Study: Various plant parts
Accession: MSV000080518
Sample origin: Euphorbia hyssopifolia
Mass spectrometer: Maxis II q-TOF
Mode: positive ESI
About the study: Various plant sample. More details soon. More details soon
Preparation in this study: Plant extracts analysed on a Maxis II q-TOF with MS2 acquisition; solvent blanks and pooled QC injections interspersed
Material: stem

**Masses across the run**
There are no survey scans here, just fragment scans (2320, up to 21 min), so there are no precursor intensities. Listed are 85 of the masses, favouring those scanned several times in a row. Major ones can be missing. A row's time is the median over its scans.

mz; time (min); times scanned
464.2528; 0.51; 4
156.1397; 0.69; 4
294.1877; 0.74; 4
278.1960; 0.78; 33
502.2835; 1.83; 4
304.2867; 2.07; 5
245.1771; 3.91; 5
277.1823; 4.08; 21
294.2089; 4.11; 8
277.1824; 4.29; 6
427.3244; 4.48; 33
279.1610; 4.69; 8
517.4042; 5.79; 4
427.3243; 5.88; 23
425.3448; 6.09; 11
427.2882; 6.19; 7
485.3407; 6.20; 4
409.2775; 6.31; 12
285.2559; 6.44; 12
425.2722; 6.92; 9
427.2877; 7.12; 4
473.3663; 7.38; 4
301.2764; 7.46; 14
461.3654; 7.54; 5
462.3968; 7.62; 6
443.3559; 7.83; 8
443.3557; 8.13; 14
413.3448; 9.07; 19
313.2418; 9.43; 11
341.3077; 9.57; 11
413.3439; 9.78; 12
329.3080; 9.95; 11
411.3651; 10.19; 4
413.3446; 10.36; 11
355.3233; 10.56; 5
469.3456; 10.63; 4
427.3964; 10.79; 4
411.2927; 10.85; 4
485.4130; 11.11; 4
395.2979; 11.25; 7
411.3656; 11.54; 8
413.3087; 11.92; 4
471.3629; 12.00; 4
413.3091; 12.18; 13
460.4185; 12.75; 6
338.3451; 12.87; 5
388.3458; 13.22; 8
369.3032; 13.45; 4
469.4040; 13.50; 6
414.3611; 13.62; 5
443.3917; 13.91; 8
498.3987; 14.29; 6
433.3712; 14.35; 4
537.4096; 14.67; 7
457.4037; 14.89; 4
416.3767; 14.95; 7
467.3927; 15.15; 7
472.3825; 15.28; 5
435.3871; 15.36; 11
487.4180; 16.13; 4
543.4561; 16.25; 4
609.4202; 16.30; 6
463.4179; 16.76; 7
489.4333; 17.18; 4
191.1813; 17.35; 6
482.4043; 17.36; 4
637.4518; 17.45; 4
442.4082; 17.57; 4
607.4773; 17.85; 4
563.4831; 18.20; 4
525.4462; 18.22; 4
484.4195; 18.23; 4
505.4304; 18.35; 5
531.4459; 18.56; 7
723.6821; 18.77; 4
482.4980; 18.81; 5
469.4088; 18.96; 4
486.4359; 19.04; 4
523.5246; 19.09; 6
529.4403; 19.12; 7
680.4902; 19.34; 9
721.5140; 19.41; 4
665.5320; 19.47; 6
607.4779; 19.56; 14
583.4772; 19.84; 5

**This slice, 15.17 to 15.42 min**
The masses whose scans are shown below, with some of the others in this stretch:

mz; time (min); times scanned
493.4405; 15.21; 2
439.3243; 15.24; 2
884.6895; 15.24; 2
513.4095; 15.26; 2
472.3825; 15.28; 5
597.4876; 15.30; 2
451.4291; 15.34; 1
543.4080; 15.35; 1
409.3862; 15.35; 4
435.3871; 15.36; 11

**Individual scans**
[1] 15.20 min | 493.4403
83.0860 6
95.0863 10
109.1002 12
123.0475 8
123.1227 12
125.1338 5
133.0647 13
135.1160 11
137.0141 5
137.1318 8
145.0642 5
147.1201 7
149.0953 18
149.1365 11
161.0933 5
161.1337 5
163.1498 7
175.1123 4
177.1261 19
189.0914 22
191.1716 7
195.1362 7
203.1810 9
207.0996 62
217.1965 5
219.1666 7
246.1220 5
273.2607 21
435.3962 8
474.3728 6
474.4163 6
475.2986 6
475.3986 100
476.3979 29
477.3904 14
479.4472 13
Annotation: Low-mass fragments fit 137.1318 C10H17+, 95.0863 C7H11+, 83.0860 C6H11+.

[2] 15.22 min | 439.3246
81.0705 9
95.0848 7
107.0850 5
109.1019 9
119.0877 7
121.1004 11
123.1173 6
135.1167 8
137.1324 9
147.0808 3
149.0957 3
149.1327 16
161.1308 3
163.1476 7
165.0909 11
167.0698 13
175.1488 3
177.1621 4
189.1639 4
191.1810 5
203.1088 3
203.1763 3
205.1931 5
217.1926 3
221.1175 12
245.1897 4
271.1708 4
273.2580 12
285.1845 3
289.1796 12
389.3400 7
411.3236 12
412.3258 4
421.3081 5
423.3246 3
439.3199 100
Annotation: The ion is C29H43O3+.
Peak assignments: 439.3199 precursor; 421.3081 C29H41O2+ (loss of H2O); 289.1796 C18H25O3+ (loss of C11H18); 285.1845 C19H25O2+ (loss of C10H18O); 273.2580 C20H33+ (loss of C9H10O3); 245.1897 C17H25O+ (loss of C12H18O2); 221.1175 C13H17O3+; 189.1639 C14H21+; 175.1488 C13H19+; 167.0698 C9H11O3+; 165.0909 C10H13O2+; 149.0957 C10H13O+; 147.0808 C10H11O+; 137.1324 C10H17+; 109.1019 C8H13+; 107.0850 C8H11+; 95.0848 C7H11+; 81.0705 C6H9+
Ranked candidates for C29H42O3 [M+H]+: CC(C)=CCCC(C)=CCCC(C)=CCCC1(C)CCc2c(C=O)c(O)c(C)c(C)c2O1 (17%); CC(C)=CCCC(C)=CCCC(C)=CCCC1(C)CCc2c(C)c(OC=O)cc(C)c2O1 (3%); CC(C)=CCCC(C)=CCCC(C)=CCCC1(C)CCc2c(C)c(O)c(C=O)c(C)c2O1 (3%); none of these (77%)

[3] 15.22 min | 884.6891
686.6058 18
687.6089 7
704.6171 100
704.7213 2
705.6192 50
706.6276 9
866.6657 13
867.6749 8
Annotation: Tentatively the lipid HexCer 44:3;O5 (C50H93NO11, [M+H]+).
Peak assignments: 704.6171 C44H82NO5+ (loss of C6H12O6)

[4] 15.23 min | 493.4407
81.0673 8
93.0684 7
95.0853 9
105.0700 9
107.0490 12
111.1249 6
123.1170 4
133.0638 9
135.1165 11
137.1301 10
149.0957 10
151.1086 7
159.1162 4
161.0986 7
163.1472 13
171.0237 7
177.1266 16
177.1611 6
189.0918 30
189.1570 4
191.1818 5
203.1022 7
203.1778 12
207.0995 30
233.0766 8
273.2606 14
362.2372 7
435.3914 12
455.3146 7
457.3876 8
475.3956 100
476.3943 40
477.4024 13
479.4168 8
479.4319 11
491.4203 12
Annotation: Low-mass fragments fit 107.0490 C7H7O+, 105.0700 C8H9+, 95.0853 C7H11+.

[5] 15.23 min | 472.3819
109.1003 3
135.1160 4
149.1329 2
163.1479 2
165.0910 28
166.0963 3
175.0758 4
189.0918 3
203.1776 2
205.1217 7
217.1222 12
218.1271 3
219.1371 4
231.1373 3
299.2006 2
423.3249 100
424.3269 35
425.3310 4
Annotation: Tentatively COCc1c(O)c(C)c(C)c2c1CCC(C)(CCC=C(C)CCC=C(C)CCC=C(C)C)O2 or a related isomer (C30H46O3, [M+NH4]+).
Peak assignments: 423.3249 C29H43O2+; 219.1371 C14H19O2+; 217.1222 C14H17O2+; 205.1217 C13H17O2+; 175.0758 C11H11O2+; 165.0910 C10H13O2+
Ranked candidates for C30H46O3 [M+NH4]+: COCc1c(O)c(C)c(C)c2c1CCC(C)(CCC=C(C)CCC=C(C)CCC=C(C)C)O2 (15%); none of these (85%)

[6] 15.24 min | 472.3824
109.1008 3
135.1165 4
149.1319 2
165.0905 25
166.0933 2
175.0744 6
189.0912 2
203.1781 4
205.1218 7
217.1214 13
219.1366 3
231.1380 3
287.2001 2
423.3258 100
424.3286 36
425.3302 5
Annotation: Tentatively COCc1c(O)c(C)c(C)c2c1CCC(C)(CCC=C(C)CCC=C(C)CCC=C(C)C)O2 or a related isomer (C30H46O3, [M+NH4]+).
Peak assignments: 423.3258 C29H43O2+; 217.1214 C14H17O2+; 205.1218 C13H17O2+; 175.0744 C11H11O2+; 165.0905 C10H13O2+
Ranked candidates for C30H46O3 [M+NH4]+: COCc1c(O)c(C)c(C)c2c1CCC(C)(CCC=C(C)CCC=C(C)CCC=C(C)C)O2 (15%); none of these (85%)

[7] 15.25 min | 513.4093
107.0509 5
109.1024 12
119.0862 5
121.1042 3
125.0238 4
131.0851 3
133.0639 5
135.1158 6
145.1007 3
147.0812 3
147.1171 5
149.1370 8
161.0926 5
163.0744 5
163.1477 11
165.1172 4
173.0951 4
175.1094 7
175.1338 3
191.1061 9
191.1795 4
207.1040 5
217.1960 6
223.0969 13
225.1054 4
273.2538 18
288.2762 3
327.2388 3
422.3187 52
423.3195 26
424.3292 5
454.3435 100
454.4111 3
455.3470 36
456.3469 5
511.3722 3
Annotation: No annotation.

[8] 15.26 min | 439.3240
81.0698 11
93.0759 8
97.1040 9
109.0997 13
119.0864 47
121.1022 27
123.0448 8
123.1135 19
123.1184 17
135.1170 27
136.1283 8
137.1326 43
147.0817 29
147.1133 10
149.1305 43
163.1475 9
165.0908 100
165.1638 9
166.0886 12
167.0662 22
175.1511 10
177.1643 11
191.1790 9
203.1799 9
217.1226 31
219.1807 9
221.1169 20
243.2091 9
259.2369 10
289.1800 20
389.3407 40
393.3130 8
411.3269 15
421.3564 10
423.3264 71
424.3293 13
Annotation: Neutral losses: CO to 411.3269. Low-mass fragments fit 165.1638 C12H21+, 137.1326 C10H17+, 123.0448 C7H7O2+, 81.0698 C6H9+.

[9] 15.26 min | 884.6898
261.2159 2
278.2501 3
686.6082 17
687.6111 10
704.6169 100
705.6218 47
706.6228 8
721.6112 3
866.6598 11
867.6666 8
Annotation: Tentatively the lipid HexCer 44:3;O5 (C50H93NO11, [M+H]+).
Peak assignments: 704.6169 C44H82NO5+ (loss of C6H12O6); 687.6111 C41H83O7+ (loss of C9H11NO4); 686.6082 C44H80NO4+ (loss of C6H14O7)

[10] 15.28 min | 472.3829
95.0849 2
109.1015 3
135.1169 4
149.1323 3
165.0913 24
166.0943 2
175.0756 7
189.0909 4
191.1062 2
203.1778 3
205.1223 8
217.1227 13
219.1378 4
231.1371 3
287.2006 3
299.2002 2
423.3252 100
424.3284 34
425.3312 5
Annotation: Tentatively COCc1c(O)c(C)c(C)c2c1CCC(C)(CCC=C(C)CCC=C(C)CCC=C(C)C)O2 or a related isomer (C30H46O3, [M+NH4]+).
Peak assignments: 423.3252 C29H43O2+; 219.1378 C14H19O2+; 217.1227 C14H17O2+; 205.1223 C13H17O2+; 189.0909 C12H13O2+; 175.0756 C11H11O2+; 165.0913 C10H13O2+
Ranked candidates for C30H46O3 [M+NH4]+: COCc1c(O)c(C)c(C)c2c1CCC(C)(CCC=C(C)CCC=C(C)CCC=C(C)C)O2 (15%); none of these (85%)

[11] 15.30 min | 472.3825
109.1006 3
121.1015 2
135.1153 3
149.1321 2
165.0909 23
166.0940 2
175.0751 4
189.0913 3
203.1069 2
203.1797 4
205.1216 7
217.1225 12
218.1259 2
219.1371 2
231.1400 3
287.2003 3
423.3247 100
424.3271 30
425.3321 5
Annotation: Tentatively COCc1c(O)c(C)c(C)c2c1CCC(C)(CCC=C(C)CCC=C(C)CCC=C(C)C)O2 or a related isomer (C30H46O3, [M+NH4]+).
Peak assignments: 423.3247 C29H43O2+; 217.1225 C14H17O2+; 205.1216 C13H17O2+; 175.0751 C11H11O2+; 165.0909 C10H13O2+
Ranked candidates for C30H46O3 [M+NH4]+: COCc1c(O)c(C)c(C)c2c1CCC(C)(CCC=C(C)CCC=C(C)CCC=C(C)C)O2 (15%); none of these (85%)

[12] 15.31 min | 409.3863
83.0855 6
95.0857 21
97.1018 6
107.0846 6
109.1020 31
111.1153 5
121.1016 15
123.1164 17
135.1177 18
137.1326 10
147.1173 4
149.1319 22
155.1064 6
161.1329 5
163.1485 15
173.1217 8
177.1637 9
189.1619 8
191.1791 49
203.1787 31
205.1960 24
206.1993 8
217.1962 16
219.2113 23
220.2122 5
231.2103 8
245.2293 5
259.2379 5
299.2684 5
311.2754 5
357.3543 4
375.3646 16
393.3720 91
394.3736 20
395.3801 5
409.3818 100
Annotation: The ion is C30H49+.
Peak assignments: 409.3818 precursor; 231.2103 C17H27+ (loss of C13H22); 219.2113 C16H27+ (loss of C14H22); 205.1960 C15H25+; 191.1791 C14H23+; 177.1637 C13H21+; 161.1329 C12H17+; 137.1326 C10H17+; 109.1020 C8H13+; 107.0846 C8H11+; 97.1018 C7H13+; 95.0857 C7H11+; 83.0855 C6H11+

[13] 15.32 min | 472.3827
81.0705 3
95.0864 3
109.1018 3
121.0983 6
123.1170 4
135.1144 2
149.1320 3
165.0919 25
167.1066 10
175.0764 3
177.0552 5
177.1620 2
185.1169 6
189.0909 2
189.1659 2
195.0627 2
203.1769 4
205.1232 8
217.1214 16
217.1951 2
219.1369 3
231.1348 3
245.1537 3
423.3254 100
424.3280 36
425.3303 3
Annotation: Tentatively COCc1c(O)c(C)c(C)c2c1CCC(C)(CCC=C(C)CCC=C(C)CCC=C(C)C)O2 or a related isomer (C30H46O3, [M+NH4]+).
Peak assignments: 423.3254 C29H43O2+; 217.1214 C14H17O2+; 205.1232 C13H17O2+; 185.1169 C10H17O3+; 177.0552 C10H9O3+; 167.1066 C10H15O2+; 165.0919 C10H13O2+
Ranked candidates for C30H46O3 [M+NH4]+: COCc1c(O)c(C)c(C)c2c1CCC(C)(CCC=C(C)CCC=C(C)CCC=C(C)C)O2 (15%); none of these (85%)

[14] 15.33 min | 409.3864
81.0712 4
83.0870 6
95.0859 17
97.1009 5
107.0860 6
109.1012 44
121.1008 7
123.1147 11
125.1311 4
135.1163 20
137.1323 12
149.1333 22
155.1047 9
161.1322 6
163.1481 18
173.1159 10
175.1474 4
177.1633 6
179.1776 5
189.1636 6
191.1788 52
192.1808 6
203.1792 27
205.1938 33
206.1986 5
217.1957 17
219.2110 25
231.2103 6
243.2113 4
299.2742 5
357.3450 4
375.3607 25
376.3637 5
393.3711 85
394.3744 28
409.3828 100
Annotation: The ion is C30H49+.
Peak assignments: 409.3828 precursor; 299.2742 C22H35+ (loss of C8H14); 243.2113 C18H27+ (loss of C12H22); 231.2103 C17H27+ (loss of C13H22); 219.2110 C16H27+ (loss of C14H22); 217.1957 C16H25+ (loss of C14H24); 191.1788 C14H23+; 189.1636 C14H21+; 177.1633 C13H21+; 175.1474 C13H19+; 161.1322 C12H17+; 137.1323 C10H17+; 109.1012 C8H13+; 107.0860 C8H11+; 97.1009 C7H13+; 95.0859 C7H11+

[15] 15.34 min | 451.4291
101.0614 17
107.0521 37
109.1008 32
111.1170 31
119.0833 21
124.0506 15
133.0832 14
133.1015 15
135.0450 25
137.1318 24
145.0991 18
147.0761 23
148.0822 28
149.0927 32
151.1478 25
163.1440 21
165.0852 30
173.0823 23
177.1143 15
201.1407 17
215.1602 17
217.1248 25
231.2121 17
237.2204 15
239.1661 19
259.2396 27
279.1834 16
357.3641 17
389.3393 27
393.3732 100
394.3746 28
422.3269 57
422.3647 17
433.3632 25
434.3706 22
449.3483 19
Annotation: Low-mass fragments fit 151.1478 C11H19+, 147.0761 C5H11N2O3+, 137.1318 C10H17+, 133.1015 C10H13+, 124.0506 C5H6N3O+, 111.1170 C8H15+, 109.1008 C8H13+.

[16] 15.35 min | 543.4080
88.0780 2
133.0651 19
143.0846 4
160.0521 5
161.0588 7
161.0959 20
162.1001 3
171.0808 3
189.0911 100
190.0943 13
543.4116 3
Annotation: Ion formula probably C34H55O5+. This scan alone may not settle the call.
Peak assignments: 189.0911 C12H13O2+; 161.0959 C11H13O+; 161.0588 C10H9O2+; 133.0651 C9H9O+

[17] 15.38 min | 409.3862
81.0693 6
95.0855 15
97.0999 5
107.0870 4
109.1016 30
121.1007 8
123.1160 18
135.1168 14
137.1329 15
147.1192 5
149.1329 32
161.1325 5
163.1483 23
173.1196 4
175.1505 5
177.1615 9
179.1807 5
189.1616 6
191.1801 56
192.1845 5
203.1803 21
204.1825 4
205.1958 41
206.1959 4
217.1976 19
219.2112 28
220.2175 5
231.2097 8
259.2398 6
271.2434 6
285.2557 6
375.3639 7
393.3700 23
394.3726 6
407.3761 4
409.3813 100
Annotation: The ion is C30H49+.
Peak assignments: 231.2097 C17H27+ (loss of C13H22); 219.2112 C16H27+ (loss of C14H22); 205.1958 C15H25+; 191.1801 C14H23+; 161.1325 C12H17+; 137.1329 C10H17+; 109.1016 C8H13+; 95.0855 C7H11+; 81.0693 C6H9+

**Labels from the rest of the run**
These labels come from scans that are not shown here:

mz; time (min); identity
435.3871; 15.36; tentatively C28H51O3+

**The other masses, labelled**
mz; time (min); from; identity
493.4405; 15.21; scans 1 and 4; no label
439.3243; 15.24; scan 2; C29H43O3+
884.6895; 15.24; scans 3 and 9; tentatively HexCer 44:3;O5, C50H93NO11 [M+H]+
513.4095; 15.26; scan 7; no label
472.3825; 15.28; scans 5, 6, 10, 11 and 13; tentatively COCc1c(O)c(C)c(C)c2c1CCC(C)(CCC=C(C)CCC=C(C)CCC=C(C)C)O2 or an isomer, C30H46O3 [M+NH4]+
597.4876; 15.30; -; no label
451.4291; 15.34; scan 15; no label
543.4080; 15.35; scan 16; tentatively C34H55O5+
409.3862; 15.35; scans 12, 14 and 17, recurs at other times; C30H49+ (perhaps background, or a peak's tail)